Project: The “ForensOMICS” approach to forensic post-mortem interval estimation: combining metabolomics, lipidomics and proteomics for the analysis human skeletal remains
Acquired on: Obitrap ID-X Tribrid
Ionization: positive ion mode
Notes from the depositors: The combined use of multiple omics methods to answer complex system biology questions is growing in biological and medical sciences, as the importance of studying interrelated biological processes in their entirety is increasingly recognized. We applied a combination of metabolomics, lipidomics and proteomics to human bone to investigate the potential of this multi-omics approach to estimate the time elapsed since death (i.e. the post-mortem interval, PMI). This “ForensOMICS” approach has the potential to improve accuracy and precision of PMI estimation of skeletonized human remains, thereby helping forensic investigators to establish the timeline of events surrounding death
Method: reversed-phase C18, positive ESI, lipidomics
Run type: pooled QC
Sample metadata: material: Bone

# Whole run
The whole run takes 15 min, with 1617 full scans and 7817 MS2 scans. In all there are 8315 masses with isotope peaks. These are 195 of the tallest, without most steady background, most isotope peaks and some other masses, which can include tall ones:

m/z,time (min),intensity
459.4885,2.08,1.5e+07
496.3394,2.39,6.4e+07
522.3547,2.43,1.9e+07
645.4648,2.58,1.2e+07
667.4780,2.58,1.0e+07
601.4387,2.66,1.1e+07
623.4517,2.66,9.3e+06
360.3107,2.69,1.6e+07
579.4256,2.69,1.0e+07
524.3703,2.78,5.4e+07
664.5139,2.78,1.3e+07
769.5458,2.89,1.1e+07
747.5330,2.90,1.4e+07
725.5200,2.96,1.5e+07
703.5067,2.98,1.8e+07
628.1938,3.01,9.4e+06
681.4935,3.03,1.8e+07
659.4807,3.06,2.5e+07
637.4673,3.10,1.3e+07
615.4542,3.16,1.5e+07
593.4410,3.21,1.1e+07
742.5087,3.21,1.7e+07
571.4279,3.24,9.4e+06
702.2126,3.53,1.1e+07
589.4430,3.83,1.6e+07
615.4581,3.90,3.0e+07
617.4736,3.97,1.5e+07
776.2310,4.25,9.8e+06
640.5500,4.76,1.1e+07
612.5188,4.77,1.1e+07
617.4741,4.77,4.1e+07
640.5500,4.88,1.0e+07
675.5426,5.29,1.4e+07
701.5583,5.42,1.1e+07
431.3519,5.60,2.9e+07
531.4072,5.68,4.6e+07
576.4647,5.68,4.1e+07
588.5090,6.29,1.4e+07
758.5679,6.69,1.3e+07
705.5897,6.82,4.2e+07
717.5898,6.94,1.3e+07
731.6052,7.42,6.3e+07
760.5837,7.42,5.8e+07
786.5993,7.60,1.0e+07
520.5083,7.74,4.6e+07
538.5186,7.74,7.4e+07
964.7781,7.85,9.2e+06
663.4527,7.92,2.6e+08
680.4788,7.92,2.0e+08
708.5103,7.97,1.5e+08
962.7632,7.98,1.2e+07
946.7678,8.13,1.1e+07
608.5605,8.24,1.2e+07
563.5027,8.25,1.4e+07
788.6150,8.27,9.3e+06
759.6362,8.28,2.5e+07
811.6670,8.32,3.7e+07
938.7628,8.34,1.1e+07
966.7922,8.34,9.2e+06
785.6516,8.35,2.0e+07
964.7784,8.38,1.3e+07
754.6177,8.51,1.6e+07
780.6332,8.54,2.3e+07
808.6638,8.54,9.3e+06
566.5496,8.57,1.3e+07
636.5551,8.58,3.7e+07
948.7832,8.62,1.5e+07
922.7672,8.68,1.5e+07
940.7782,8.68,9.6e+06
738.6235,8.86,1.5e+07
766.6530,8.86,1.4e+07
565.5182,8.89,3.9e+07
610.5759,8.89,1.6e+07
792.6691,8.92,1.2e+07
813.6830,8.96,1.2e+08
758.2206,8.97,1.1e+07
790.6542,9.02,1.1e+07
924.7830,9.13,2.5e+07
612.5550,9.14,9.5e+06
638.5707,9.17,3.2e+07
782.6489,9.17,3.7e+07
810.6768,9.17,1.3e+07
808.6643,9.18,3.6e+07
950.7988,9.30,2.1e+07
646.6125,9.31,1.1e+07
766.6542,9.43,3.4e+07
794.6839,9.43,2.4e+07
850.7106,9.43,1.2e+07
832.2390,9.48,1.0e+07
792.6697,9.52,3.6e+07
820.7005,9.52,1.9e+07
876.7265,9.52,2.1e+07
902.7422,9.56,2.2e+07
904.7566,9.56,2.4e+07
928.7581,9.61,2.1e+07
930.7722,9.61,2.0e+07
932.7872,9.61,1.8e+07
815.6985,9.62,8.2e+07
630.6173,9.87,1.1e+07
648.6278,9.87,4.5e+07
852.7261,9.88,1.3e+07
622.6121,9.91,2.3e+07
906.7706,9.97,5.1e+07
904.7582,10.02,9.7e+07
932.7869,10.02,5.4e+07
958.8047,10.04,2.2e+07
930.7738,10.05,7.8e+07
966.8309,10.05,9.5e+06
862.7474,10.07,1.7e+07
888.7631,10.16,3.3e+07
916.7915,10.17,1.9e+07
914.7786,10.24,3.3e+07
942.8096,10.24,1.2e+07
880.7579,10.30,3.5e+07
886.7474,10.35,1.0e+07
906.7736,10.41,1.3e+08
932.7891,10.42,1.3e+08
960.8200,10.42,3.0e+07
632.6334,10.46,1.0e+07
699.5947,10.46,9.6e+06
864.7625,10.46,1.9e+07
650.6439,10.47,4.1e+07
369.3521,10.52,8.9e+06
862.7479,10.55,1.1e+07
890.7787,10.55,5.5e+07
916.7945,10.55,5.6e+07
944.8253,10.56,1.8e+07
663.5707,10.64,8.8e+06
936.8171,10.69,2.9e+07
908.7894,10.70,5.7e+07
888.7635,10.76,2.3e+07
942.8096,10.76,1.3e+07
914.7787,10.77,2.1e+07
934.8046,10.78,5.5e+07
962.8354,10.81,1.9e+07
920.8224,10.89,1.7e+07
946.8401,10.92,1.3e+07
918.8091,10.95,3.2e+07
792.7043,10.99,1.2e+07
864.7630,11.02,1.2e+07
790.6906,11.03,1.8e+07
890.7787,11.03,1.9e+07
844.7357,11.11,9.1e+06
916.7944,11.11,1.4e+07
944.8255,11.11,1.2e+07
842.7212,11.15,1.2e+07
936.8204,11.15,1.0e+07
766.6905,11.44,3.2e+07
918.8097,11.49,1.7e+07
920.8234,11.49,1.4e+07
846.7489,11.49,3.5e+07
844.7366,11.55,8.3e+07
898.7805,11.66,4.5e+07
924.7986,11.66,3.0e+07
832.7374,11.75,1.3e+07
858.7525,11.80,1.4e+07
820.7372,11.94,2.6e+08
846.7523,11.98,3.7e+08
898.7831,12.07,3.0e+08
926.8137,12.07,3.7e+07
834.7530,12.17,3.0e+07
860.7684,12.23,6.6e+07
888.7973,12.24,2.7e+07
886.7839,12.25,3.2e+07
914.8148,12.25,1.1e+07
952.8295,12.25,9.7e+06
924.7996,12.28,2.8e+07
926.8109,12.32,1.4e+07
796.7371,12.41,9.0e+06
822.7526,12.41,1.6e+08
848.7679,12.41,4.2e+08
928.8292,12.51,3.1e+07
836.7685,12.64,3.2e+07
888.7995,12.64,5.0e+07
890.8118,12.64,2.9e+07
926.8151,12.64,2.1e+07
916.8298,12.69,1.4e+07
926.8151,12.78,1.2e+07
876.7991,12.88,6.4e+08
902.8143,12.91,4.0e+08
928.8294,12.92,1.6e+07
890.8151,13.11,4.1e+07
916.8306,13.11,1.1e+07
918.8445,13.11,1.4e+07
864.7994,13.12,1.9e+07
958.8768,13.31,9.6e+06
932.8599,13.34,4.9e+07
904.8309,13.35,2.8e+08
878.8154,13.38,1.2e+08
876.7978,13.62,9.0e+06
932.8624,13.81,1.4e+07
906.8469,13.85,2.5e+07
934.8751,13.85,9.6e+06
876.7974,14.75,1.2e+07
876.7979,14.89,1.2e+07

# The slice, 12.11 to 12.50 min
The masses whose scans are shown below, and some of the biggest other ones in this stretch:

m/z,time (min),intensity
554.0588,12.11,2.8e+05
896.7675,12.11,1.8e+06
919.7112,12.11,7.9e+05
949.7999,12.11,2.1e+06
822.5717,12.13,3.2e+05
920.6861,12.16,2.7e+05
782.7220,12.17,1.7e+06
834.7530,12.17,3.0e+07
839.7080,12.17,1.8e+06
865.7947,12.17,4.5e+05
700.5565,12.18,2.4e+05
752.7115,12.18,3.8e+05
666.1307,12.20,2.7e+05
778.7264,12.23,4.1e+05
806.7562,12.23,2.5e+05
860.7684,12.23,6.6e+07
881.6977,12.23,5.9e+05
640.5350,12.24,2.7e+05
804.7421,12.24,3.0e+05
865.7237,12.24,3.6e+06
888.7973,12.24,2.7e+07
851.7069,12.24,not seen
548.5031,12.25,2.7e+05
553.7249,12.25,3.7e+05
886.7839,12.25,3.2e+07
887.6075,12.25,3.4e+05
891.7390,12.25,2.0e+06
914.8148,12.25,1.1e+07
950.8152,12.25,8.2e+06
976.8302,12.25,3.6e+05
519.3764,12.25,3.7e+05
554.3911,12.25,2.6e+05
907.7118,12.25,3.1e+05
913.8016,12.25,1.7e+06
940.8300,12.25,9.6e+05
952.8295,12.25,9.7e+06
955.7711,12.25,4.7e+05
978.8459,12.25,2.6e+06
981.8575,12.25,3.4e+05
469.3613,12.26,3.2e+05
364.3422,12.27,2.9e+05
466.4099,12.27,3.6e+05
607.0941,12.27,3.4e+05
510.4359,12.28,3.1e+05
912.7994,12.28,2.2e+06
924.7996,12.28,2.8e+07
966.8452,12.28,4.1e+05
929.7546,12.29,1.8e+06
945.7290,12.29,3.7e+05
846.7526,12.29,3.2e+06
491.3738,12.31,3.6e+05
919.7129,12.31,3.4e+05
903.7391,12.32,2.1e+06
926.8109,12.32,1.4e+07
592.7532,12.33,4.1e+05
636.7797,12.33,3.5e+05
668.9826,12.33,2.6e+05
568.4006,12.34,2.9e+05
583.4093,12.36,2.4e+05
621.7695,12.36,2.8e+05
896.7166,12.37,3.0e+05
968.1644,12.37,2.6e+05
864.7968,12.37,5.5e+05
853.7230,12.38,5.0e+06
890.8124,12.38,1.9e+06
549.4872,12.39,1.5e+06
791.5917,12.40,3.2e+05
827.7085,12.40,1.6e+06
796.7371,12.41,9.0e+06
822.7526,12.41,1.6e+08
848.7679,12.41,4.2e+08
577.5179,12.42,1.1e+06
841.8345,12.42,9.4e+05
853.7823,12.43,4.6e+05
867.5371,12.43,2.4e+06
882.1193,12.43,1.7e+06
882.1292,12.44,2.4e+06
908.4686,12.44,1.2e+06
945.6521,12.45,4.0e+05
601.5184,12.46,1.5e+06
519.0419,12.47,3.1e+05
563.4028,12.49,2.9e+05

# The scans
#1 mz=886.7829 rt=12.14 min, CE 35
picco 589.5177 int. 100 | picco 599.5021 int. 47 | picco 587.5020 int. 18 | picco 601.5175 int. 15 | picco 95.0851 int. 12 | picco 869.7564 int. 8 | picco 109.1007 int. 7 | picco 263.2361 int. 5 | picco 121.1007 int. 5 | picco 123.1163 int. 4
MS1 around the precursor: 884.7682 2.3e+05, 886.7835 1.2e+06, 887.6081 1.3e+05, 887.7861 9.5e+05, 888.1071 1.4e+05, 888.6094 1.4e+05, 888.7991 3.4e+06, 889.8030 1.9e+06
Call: triacylglycerol; TG 53:4; C56H100O6; [M+NH4]+.
Fragment ions:
95.0851: C7H11+
109.1007: C8H13+
121.1007: C9H13+
263.2361: C18H31O+
587.5020: C38H67O4+
589.5177: C38H69O4+
599.5021: C39H67O4+
601.5175: C39H69O4+
869.7564: C56H101O6+ loss of NH3

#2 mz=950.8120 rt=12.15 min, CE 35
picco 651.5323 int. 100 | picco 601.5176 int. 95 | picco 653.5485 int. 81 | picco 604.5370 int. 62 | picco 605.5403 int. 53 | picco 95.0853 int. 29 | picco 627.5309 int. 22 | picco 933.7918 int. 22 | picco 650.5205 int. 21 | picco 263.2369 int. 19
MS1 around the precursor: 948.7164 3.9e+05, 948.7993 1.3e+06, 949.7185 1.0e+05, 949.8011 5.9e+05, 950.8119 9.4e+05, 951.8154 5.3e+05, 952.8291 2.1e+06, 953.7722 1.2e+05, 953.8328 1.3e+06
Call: Ion formula probably C61H108NO6+.
Fragment ions:
95.0853: C7H11+
263.2369: C18H31O+
601.5176: C39H69O4+
627.5309: C41H71O4+
651.5323: C43H71O4+
653.5485: C43H73O4+

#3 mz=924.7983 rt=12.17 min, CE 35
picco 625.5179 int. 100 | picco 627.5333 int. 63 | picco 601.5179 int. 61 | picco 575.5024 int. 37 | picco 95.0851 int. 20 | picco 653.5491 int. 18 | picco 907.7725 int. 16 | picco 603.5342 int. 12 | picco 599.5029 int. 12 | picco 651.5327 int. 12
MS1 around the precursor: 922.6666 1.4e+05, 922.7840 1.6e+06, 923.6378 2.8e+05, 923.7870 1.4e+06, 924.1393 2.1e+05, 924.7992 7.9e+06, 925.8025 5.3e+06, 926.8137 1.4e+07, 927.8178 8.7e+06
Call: [M+NH4]+ of TG 56:6, C59H102O6 (rule-based lipid annotation).
Fragment ions:
95.0851: C7H11+
575.5024: C37H67O4+
599.5029: C39H67O4+
601.5179: C39H69O4+
603.5342: C39H71O4+
625.5179: C41H69O4+
627.5333: C41H71O4+
651.5327: C43H71O4+
653.5491: C43H73O4+
907.7725: C59H103O6+ loss of NH3

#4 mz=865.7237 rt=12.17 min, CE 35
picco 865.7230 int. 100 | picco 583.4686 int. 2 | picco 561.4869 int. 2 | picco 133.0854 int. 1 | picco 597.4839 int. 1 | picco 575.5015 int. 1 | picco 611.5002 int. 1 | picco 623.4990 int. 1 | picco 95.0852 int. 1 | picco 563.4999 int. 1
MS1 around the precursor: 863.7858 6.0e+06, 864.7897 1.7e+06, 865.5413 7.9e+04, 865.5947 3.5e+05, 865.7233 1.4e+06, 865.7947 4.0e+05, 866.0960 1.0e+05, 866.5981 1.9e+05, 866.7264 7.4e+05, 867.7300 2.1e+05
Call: Ion C54H98NaO6+, likely [M+Na]+ of C54H98O6; structure open. Class: Glycerolipids.
Fragment ions:
95.0852: C7H11+
561.4869: C36H65O4+
575.5015: C37H67O4+
623.4990: C39H68NaO4+
865.7230: precursor

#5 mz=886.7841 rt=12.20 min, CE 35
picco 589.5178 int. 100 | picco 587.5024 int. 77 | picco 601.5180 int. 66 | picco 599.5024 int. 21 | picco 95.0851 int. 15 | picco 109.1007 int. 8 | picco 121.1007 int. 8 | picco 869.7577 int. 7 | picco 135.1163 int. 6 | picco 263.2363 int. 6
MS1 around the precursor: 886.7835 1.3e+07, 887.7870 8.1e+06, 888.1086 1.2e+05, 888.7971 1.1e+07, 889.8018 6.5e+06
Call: [M+NH4]+ of TG 53:4, C56H100O6 (rule-based lipid annotation).
Fragment ions:
95.0851: C7H11+
109.1007: C8H13+
121.1007: C9H13+
135.1163: C10H15+
263.2363: C18H31O+
587.5024: C38H67O4+
589.5178: C38H69O4+
599.5024: C39H67O4+
601.5180: C39H69O4+
869.7577: C56H101O6+ loss of NH3

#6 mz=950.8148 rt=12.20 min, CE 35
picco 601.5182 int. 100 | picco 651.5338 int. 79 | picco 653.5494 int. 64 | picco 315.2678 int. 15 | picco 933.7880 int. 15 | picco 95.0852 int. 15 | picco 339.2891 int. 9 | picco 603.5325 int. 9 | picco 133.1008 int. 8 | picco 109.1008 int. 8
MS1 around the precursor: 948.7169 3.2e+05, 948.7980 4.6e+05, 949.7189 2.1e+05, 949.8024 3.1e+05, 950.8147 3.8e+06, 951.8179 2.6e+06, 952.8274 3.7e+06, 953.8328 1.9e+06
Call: [M+NH4]+ of TG 58:7, C61H104O6 (rule-based lipid annotation).
Fragment ions:
95.0852: C7H11+
109.1008: C8H13+
133.1008: C10H13+
315.2678: C22H35O+
339.2891: C21H39O3+
601.5182: C39H69O4+
603.5325: C39H71O4+
651.5338: C43H71O4+
653.5494: C43H73O4+
933.7880: C61H105O6+ loss of NH3

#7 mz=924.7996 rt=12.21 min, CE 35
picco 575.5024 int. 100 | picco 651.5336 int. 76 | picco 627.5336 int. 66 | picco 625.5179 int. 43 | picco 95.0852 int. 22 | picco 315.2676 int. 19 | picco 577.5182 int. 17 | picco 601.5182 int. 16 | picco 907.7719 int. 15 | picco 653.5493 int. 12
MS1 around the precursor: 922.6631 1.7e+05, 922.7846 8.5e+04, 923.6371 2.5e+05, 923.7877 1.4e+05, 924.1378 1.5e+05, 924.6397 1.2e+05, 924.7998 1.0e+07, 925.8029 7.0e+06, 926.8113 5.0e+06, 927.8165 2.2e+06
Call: Lipid: TG 56:6 (C59H102O6, [M+NH4]+). Sum composition; the individual chains are not resolved.
Fragment ions:
95.0852: C7H11+
315.2676: C22H35O+
575.5024: C37H67O4+
577.5182: C37H69O4+
601.5182: C39H69O4+
625.5179: C41H69O4+
627.5336: C41H71O4+
651.5336: C43H71O4+
653.5493: C43H73O4+
907.7719: C59H103O6+ loss of NH3

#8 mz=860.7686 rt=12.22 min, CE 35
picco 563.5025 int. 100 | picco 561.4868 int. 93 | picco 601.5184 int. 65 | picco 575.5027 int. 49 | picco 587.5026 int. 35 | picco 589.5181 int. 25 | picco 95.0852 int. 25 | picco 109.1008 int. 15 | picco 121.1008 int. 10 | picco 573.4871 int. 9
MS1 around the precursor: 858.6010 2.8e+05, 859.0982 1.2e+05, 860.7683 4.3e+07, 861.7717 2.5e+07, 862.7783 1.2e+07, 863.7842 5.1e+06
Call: Comes out with scan 4, and the two masses fit one molecule, C54H98O6, as [M+Na]+ there and [M+NH4]+ here. triacylglycerol; TG 51:3; C54H98O6; [M+NH4]+.
Fragment ions:
95.0852: C7H11+
109.1008: C8H13+
121.1008: C9H13+
561.4868: C36H65O4+
563.5025: C36H67O4+
573.4871: C37H65O4+
575.5027: C37H67O4+
587.5026: C38H67O4+
589.5181: C38H69O4+
601.5184: C39H69O4+

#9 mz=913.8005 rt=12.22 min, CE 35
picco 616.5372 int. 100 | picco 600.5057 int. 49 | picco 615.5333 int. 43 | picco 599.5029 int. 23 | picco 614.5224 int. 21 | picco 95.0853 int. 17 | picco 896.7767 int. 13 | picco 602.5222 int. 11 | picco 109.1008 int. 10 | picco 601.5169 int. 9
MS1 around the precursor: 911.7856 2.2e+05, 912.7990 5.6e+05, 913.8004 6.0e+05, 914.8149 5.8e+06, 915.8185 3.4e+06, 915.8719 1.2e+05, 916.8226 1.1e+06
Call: Ion formula C58H106NO6+; adduct and structure open. What was isolated is the M+1 isotope of that ion.

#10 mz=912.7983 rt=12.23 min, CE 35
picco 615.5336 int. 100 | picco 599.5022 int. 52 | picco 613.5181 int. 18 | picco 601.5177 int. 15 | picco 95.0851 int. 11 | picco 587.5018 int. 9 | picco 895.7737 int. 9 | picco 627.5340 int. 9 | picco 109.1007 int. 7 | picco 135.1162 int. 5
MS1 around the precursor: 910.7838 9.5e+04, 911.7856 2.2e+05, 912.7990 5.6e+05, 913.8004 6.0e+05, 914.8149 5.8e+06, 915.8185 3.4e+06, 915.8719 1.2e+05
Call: Lipid: TG 55:5 (C58H102O6, [M+NH4]+).
Fragment ions:
95.0851: C7H11+
109.1007: C8H13+
135.1162: C10H15+
587.5018: C38H67O4+
599.5022: C39H67O4+
601.5177: C39H69O4+
613.5181: C40H69O4+
615.5336: C40H71O4+
627.5340: C41H71O4+
895.7737: C58H103O6+ loss of NH3

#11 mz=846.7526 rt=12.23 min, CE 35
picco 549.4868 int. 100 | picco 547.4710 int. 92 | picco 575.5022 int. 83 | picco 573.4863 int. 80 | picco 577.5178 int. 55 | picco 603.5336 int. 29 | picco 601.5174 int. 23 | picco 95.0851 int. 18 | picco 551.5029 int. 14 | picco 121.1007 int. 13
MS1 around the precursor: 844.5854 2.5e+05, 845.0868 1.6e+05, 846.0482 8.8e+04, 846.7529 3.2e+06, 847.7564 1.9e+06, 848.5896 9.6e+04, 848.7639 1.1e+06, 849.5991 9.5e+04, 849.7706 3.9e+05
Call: Lipid: TG 50:3 (C53H96O6, [M+NH4]+).
Fragment ions:
95.0851: C7H11+
121.1007: C9H13+
547.4710: C35H63O4+
549.4868: C35H65O4+
551.5029: C35H67O4+
573.4863: C37H65O4+
575.5022: C37H67O4+
577.5178: C37H69O4+
601.5174: C39H69O4+
603.5336: C39H71O4+

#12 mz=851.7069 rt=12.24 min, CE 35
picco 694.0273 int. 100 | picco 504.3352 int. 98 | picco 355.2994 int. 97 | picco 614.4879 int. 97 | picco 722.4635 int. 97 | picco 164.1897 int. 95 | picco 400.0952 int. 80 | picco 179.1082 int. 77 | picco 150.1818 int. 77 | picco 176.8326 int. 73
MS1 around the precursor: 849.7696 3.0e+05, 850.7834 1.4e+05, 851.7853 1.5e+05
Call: Ion formula C53H96NaO6+; adduct and structure open. Another ion of the same compound would help confirm this. Much of the strong signal is not assigned to this ion.

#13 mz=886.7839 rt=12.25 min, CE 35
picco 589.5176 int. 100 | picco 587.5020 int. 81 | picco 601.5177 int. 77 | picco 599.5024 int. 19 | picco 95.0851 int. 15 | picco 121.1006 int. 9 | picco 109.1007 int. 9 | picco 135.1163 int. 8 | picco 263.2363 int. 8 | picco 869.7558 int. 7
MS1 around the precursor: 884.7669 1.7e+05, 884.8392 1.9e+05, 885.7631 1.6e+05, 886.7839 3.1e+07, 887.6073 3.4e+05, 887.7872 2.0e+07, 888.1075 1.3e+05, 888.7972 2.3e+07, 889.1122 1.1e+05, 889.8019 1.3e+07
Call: Lipid: TG 53:4 (C56H100O6, [M+NH4]+).
Fragment ions:
95.0851: C7H11+
109.1007: C8H13+
121.1006: C9H13+
135.1163: C10H15+
263.2363: C18H31O+
587.5020: C38H67O4+
589.5176: C38H69O4+
599.5024: C39H67O4+
601.5177: C39H69O4+
869.7558: C56H101O6+ loss of NH3

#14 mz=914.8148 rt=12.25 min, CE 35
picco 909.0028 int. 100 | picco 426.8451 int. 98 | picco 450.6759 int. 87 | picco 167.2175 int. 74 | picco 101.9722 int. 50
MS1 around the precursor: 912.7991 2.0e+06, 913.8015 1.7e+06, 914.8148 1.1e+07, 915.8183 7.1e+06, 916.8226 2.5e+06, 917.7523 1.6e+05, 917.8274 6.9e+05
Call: Ion formula probably C58H108NO6+. Much of the strong signal is not assigned to this ion.

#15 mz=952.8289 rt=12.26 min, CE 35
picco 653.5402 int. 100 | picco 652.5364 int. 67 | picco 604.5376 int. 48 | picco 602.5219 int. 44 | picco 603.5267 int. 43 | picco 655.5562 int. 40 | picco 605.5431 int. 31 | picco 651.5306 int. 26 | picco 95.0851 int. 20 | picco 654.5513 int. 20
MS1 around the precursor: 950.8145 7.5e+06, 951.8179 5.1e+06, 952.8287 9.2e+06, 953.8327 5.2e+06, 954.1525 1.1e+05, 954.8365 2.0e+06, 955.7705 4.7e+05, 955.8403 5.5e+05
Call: Ion formula C61H110NO6+; adduct and structure open.

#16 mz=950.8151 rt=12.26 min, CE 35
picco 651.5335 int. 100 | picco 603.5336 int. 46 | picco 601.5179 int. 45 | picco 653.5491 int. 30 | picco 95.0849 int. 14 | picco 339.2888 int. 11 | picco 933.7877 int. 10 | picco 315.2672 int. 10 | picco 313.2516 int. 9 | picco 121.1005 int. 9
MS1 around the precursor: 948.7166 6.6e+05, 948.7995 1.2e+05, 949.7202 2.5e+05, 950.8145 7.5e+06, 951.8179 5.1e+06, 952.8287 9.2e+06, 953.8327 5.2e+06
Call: Level 3: TG 58:7 | C61H104O6 | [M+NH4]+. Only the total of carbons and double bonds is known.
Fragment ions:
95.0849: C7H11+
121.1005: C9H13+
313.2516: C22H33O+
315.2672: C22H35O+
339.2888: C21H39O3+
601.5179: C39H69O4+
603.5336: C39H71O4+
651.5335: C43H71O4+
653.5491: C43H73O4+
933.7877: C61H105O6+ loss of NH3

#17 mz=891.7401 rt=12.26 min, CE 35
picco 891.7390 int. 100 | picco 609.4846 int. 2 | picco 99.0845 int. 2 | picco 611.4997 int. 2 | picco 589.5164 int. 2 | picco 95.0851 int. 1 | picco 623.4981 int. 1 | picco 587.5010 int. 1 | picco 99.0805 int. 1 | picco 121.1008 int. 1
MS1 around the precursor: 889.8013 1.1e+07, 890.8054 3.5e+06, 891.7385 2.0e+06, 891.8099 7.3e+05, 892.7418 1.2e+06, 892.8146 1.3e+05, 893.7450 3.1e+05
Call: Comes out with scan 1, and together they fit one molecule, C56H100O6, as [M+NH4]+ there and [M+Na]+ here. So this ion is probably C56H100NaO6+.
Fragment ions:
95.0851: C7H11+
99.0805: C6H11O+
121.1008: C9H13+
623.4981: C39H68NaO4+
891.7390: precursor

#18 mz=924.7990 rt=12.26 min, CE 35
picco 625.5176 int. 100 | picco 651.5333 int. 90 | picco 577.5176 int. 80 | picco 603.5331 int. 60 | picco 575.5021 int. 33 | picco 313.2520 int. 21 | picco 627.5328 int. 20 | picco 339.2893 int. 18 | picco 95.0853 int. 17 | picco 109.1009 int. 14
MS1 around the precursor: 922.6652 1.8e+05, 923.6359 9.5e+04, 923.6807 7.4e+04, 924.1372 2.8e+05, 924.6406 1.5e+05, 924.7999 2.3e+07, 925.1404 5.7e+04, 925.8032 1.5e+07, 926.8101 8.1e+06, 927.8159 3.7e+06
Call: Lipid: TG 56:6 (C59H102O6, [M+NH4]+).
Fragment ions:
95.0853: C7H11+
109.1009: C8H13+
313.2520: C22H33O+
339.2893: C21H39O3+
575.5021: C37H67O4+
577.5176: C37H69O4+
603.5331: C39H71O4+
625.5176: C41H69O4+
627.5328: C41H71O4+
651.5333: C43H71O4+

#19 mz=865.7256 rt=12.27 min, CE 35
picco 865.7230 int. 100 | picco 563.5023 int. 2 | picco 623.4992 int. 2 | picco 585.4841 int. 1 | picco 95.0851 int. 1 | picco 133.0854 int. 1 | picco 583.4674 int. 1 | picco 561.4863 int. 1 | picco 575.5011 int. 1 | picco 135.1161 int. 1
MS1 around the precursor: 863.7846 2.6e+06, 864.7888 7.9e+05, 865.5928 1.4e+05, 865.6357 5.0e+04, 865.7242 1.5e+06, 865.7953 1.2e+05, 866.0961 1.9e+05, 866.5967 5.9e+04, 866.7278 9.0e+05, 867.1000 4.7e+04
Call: Appears at about the same time as scan 8, and the two masses fit one molecule, C54H98O6, as [M+NH4]+ there and [M+Na]+ here. That would make the ion C54H98NaO6+.
Fragment ions:
95.0851: C7H11+
135.1161: C10H15+
561.4863: C36H65O4+
563.5023: C36H67O4+
583.4674: C36H64NaO4+
623.4992: C39H68NaO4+
865.7230: precursor

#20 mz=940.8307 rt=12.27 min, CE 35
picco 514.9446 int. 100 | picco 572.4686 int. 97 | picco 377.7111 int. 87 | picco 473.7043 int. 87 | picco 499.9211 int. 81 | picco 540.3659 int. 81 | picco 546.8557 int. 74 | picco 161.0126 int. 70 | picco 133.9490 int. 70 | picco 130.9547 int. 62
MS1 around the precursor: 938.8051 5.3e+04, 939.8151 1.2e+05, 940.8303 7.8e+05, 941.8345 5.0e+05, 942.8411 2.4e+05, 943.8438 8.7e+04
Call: Ion formula probably C60H110NO6+. Much of the strong signal is not assigned to this ion.

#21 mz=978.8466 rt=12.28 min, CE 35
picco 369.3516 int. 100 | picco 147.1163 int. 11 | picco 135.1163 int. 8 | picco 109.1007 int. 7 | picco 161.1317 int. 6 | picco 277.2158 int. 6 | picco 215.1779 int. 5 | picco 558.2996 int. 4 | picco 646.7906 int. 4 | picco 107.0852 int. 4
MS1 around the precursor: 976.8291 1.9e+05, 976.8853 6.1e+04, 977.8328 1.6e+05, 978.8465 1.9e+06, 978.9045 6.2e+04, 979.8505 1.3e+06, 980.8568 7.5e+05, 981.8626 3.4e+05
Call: Ion C63H112NO6+, likely [M+NH4]+ of C63H108O6; structure open.
Fragment ions:
109.1007: C8H13+
135.1163: C10H15+
147.1163: C11H15+
161.1317: C12H17+
215.1779: C16H23+
277.2158: C18H29O2+
369.3516: C27H45+

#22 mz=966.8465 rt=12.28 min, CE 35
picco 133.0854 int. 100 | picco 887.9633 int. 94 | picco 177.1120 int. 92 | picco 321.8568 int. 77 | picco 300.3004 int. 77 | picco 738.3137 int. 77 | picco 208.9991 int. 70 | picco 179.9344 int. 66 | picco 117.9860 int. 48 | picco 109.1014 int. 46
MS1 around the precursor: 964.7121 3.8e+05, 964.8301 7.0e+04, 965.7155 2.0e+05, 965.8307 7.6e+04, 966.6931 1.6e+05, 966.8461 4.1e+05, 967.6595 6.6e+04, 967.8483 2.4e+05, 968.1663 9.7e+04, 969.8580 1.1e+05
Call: Ion formula probably C62H112NO6+.

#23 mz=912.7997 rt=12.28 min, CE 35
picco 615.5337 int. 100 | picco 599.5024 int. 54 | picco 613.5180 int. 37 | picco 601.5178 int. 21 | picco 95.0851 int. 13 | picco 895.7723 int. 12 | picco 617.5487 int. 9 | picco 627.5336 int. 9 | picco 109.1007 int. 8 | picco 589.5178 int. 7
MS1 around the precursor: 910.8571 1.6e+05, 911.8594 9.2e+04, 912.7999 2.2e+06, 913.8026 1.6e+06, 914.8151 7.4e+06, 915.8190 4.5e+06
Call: [M+NH4]+ of TG 55:5, C58H102O6 (rule-based lipid annotation).
Fragment ions:
95.0851: C7H11+
109.1007: C8H13+
589.5178: C38H69O4+
599.5024: C39H67O4+
601.5178: C39H69O4+
613.5180: C40H69O4+
615.5337: C40H71O4+
617.5487: C40H73O4+
627.5336: C41H71O4+
895.7723: C58H103O6+ loss of NH3

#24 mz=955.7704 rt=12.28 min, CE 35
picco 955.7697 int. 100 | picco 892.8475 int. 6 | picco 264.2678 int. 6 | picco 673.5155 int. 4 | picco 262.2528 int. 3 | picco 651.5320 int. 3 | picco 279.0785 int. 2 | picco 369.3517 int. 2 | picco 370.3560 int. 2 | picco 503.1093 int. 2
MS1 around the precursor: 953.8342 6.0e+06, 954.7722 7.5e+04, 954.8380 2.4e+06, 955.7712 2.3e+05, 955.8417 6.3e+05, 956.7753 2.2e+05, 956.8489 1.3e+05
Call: Elutes with scan 6, and together they fit one molecule, C61H104O6, as [M+NH4]+ there and [M+Na]+ here. That would make the ion C61H104NaO6+.

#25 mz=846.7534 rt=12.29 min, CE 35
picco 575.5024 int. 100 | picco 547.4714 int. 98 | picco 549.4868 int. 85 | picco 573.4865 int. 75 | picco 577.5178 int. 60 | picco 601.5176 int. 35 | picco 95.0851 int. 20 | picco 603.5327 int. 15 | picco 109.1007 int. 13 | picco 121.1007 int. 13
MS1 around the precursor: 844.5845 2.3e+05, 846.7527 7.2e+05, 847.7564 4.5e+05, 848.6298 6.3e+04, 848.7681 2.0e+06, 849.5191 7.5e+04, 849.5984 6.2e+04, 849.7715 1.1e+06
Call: Lipid: TG 50:3 (C53H96O6, [M+NH4]+).
Fragment ions:
95.0851: C7H11+
109.1007: C8H13+
121.1007: C9H13+
547.4714: C35H63O4+
549.4868: C35H65O4+
573.4865: C37H65O4+
575.5024: C37H67O4+
577.5178: C37H69O4+
601.5176: C39H69O4+
603.5327: C39H71O4+

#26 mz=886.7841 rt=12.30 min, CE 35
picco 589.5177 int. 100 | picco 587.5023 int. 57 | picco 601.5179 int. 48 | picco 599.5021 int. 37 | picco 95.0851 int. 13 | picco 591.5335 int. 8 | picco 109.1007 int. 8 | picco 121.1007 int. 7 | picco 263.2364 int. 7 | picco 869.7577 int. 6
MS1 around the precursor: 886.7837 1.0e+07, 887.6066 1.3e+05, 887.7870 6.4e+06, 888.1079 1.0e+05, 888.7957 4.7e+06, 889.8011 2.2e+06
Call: Lipid: TG 53:4 (C56H100O6, [M+NH4]+).
Fragment ions:
95.0851: C7H11+
109.1007: C8H13+
121.1007: C9H13+
263.2364: C18H31O+
587.5023: C38H67O4+
589.5177: C38H69O4+
591.5335: C38H71O4+
599.5021: C39H67O4+
601.5179: C39H69O4+
869.7577: C56H101O6+ loss of NH3

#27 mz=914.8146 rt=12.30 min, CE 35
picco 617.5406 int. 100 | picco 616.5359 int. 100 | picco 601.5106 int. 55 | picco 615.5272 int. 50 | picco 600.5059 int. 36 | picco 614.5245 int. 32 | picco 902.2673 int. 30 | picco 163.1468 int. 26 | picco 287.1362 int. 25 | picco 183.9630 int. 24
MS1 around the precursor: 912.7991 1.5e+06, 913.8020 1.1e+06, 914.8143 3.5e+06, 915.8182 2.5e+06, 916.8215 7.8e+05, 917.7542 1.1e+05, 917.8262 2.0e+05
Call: Ion formula C58H108NO6+; adduct and structure open.

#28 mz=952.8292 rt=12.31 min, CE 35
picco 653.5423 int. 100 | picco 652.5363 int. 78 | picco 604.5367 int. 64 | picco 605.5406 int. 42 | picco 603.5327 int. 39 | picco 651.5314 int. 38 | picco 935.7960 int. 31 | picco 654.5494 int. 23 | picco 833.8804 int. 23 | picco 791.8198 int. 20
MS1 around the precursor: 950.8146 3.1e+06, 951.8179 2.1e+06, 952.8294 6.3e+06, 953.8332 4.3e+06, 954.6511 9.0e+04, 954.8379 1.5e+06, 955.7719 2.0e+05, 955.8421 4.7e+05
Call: Ion formula C61H110NO6+; adduct and structure open.

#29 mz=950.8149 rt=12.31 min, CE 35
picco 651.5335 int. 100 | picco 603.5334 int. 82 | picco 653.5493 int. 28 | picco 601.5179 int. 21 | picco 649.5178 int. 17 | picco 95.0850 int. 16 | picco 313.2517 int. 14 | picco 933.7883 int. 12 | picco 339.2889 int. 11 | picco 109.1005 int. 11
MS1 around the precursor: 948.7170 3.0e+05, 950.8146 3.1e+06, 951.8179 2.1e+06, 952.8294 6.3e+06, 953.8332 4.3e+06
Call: Level 3: TG 58:7 | C61H104O6 | [M+NH4]+.
Fragment ions:
95.0850: C7H11+
109.1005: C8H13+
313.2517: C22H33O+
339.2889: C21H39O3+
601.5179: C39H69O4+
603.5334: C39H71O4+
649.5178: C43H69O4+
651.5335: C43H71O4+
653.5493: C43H73O4+
933.7883: C61H105O6+ loss of NH3

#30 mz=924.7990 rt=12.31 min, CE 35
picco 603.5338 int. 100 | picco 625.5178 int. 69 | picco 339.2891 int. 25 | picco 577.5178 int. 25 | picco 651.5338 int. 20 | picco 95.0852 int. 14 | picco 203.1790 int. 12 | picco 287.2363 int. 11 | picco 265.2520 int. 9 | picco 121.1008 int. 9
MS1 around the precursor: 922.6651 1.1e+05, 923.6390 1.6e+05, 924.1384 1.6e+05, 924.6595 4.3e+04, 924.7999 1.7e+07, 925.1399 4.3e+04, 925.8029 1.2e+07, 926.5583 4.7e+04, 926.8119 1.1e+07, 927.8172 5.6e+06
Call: triacylglycerol; TG 56:6; C59H102O6; [M+NH4]+.
Fragment ions:
95.0852: C7H11+
121.1008: C9H13+
203.1790: C15H23+
265.2520: C18H33O+
287.2363: C20H31O+
339.2891: C21H39O3+
577.5178: C37H69O4+
603.5338: C39H71O4+
625.5178: C41H69O4+
651.5338: C43H71O4+

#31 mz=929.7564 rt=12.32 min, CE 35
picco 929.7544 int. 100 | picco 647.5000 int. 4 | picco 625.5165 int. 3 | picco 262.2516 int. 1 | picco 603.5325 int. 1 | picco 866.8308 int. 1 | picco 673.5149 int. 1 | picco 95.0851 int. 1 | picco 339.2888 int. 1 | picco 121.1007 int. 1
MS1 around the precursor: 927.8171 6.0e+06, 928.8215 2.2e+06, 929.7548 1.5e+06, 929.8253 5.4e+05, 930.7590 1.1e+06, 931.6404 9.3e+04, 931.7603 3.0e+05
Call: Appears at about the same time as scan 3, and together they fit one molecule, C59H102O6, as [M+NH4]+ there and [M+Na]+ here. So this ion is probably C59H102NaO6+.
Fragment ions:
95.0851: C7H11+
121.1007: C9H13+
339.2888: C21H39O3+
673.5149: C43H70NaO4+
929.7544: precursor

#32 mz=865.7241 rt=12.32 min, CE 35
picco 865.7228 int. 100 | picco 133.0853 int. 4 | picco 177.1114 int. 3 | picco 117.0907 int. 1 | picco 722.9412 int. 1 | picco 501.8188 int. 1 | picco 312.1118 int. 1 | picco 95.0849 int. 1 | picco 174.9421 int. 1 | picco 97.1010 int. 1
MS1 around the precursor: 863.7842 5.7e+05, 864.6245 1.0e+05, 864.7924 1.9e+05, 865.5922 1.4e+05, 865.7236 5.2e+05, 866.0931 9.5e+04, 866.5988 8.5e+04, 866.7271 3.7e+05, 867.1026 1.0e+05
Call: Appears at about the same time as scan 8, and the two masses fit one molecule, C54H98O6, as [M+NH4]+ there and [M+Na]+ here. That would make the ion C54H98NaO6+.
Fragment ions:
95.0849: C7H11+
97.1010: C7H13+
117.0907: C6H13O2+
865.7228: precursor

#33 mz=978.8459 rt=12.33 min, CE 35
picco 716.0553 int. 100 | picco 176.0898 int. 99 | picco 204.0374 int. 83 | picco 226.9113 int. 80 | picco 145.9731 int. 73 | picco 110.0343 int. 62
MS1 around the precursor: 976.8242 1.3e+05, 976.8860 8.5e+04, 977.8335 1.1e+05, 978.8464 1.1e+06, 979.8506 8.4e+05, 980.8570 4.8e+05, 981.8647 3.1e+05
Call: Ion formula probably C63H112NO6+. Much of the strong signal is not assigned to this ion.

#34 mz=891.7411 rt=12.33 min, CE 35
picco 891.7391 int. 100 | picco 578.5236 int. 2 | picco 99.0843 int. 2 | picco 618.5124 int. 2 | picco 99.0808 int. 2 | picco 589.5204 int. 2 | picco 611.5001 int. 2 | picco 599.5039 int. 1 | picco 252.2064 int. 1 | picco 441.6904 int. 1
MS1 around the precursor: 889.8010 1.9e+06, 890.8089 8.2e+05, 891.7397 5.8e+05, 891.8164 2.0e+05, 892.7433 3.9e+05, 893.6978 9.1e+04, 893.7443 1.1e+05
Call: Comes out with scan 1, and together they fit one molecule, C56H100O6, as [M+NH4]+ there and [M+Na]+ here. So this ion is probably C56H100NaO6+.

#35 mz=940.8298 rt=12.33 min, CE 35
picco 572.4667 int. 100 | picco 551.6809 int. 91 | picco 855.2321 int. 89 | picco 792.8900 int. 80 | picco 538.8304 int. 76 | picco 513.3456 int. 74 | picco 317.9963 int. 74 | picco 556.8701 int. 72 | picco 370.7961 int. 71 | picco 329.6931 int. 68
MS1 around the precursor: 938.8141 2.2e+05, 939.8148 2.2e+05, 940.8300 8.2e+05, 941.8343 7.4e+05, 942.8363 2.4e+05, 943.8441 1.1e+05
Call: Ion formula probably C60H110NO6+. Much of the strong signal is not assigned to this ion.

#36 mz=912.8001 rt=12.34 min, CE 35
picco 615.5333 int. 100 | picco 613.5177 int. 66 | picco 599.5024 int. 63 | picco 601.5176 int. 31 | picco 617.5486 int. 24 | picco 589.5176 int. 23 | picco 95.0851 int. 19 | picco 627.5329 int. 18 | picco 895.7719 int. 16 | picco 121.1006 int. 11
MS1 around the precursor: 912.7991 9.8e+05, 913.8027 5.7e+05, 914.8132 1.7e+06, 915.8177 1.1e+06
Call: Lipid: TG 55:5 (C58H102O6, [M+NH4]+).
Fragment ions:
95.0851: C7H11+
121.1006: C9H13+
589.5176: C38H69O4+
599.5024: C39H67O4+
601.5176: C39H69O4+
613.5177: C40H69O4+
615.5333: C40H71O4+
617.5486: C40H73O4+
627.5329: C41H71O4+
895.7719: C58H103O6+ loss of NH3

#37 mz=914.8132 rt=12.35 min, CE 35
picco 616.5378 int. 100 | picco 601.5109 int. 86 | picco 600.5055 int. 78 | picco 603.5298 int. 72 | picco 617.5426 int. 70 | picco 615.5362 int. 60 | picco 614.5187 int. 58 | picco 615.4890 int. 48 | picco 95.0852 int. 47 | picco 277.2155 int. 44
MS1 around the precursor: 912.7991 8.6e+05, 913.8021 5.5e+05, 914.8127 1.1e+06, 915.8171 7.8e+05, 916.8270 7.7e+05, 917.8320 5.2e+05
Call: [M+NH4]+ of TG 55:4, C58H104O6 (rule-based lipid annotation).
Fragment ions:
95.0852: C7H11+
277.2155: C18H29O2+

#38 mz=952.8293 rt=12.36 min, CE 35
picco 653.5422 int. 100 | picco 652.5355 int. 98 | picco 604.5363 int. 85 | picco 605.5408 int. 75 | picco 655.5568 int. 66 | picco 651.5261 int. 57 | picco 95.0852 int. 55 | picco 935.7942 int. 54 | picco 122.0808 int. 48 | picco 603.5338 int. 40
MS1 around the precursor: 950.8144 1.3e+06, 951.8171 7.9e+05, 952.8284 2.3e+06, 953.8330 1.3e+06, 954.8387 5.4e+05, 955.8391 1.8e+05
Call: Ion formula C61H110NO6+; adduct and structure open.

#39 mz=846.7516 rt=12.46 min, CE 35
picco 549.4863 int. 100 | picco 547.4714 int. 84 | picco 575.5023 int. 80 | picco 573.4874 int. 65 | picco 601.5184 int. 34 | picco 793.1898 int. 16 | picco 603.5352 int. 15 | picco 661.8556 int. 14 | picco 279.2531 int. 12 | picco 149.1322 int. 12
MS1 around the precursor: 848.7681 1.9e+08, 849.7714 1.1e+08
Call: Level 3: TG 50:3 | C53H96O6 | [M+NH4]+.
Fragment ions:
149.1322: C11H17+
547.4714: C35H63O4+
549.4863: C35H65O4+
573.4874: C37H65O4+
575.5023: C37H67O4+
601.5184: C39H69O4+

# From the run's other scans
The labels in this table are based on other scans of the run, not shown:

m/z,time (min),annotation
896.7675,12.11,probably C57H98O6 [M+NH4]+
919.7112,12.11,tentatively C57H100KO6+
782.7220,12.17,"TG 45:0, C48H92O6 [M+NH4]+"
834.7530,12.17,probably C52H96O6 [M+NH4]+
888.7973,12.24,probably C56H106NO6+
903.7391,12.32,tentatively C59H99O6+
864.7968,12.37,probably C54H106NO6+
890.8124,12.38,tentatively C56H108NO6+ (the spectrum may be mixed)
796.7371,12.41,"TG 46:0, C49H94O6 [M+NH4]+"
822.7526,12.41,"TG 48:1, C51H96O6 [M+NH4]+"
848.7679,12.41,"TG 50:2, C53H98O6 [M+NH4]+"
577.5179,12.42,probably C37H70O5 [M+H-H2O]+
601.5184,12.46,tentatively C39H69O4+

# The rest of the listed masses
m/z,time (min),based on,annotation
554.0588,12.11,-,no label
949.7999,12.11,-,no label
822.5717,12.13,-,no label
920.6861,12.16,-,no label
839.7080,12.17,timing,probably [M+Na]+ of the molecule that gives 834.7530 (C52H96O6)
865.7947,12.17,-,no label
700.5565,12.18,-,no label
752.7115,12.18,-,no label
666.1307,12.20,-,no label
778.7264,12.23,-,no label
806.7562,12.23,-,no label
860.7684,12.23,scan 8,"TG 51:3, C54H98O6 [M+NH4]+"
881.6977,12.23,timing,probably [M+K]+ of the molecule that gives 860.7684 (TG 51:3)
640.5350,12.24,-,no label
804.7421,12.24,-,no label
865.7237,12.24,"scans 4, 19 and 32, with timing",probably [M+Na]+ of the molecule that gives 860.7684 (TG 51:3)
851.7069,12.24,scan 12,"probably C53H96NaO6+ (the spectrum may be mixed) (not in the survey scan, so doubtful)"
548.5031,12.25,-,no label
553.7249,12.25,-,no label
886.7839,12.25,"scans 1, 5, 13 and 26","TG 53:4, C56H100O6 [M+NH4]+"
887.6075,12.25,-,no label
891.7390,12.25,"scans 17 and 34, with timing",probably [M+Na]+ of the molecule that gives 886.7839 (TG 53:4)
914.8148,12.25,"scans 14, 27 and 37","TG 55:4, C58H104O6 [M+NH4]+"
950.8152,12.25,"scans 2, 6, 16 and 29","TG 58:7, C61H104O6 [M+NH4]+"
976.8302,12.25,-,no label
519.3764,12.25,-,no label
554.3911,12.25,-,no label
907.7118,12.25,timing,probably [M+K]+ of the molecule that gives 886.7839 (TG 53:4)
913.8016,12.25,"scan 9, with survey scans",probably an isotope peak of 912.7994
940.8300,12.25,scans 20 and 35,tentatively C60H110NO6+ (the spectrum may be mixed)
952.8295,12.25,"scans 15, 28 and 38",probably C61H110NO6+
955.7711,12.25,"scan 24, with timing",probably [M+Na]+ of the molecule that gives 950.8152 (TG 58:7)
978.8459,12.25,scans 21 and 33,probably C63H108O6 [M+NH4]+
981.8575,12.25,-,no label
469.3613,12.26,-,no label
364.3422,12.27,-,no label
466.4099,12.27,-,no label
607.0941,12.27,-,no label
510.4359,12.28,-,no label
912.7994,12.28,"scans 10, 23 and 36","TG 55:5, C58H102O6 [M+NH4]+"
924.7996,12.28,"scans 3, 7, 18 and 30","TG 56:6, C59H102O6 [M+NH4]+"
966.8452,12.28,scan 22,tentatively C62H112NO6+
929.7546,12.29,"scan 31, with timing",probably [M+Na]+ of the molecule that gives 924.7996 (TG 56:6)
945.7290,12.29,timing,probably [M+K]+ of the molecule that gives 924.7996 (TG 56:6)
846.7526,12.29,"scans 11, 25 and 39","TG 50:3, C53H96O6 [M+NH4]+"
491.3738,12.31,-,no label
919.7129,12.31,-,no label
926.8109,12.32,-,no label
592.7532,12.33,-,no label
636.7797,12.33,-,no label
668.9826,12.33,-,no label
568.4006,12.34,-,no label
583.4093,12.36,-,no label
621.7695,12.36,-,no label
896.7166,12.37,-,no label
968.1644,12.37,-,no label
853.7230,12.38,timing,probably [M+Na]+ of the molecule that gives 848.7679 (TG 50:2)
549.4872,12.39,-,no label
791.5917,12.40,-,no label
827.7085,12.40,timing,probably [M+Na]+ of the molecule that gives 822.7526 (TG 48:1)
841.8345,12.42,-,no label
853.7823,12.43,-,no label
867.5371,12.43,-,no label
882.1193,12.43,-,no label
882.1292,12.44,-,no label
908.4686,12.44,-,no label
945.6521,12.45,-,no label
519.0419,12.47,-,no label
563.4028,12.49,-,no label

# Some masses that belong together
- At 12.17 min, 2 masses probably come from one molecule, C52H96O6: 834.7530 [M+NH4]+ and 839.7080 [M+Na]+.
- At 12.23 min, 3 masses probably come from one molecule, TG 51:3 (C54H98O6): 860.7684 [M+NH4]+, 865.7237 [M+Na]+ and 881.6977 [M+K]+.
- At 12.25 min, 3 masses probably come from one molecule, TG 53:4 (C56H100O6): 886.7839 [M+NH4]+, 891.7390 [M+Na]+ and 907.7118 [M+K]+.
- At 12.25 min, 2 masses probably come from one molecule, TG 58:7 (C61H104O6): 950.8152 [M+NH4]+ and 955.7711 [M+Na]+.
- At 12.28 min, 3 masses probably come from one molecule, TG 56:6 (C59H102O6): 924.7996 [M+NH4]+, 929.7546 [M+Na]+ and 945.7290 [M+K]+.
- At 12.41 min, 2 masses probably come from one molecule, TG 50:2 (C53H98O6): 848.7679 [M+NH4]+ and 853.7230 [M+Na]+.
- At 12.41 min, 2 masses probably come from one molecule, TG 48:1 (C51H96O6): 822.7526 [M+NH4]+ and 827.7085 [M+Na]+.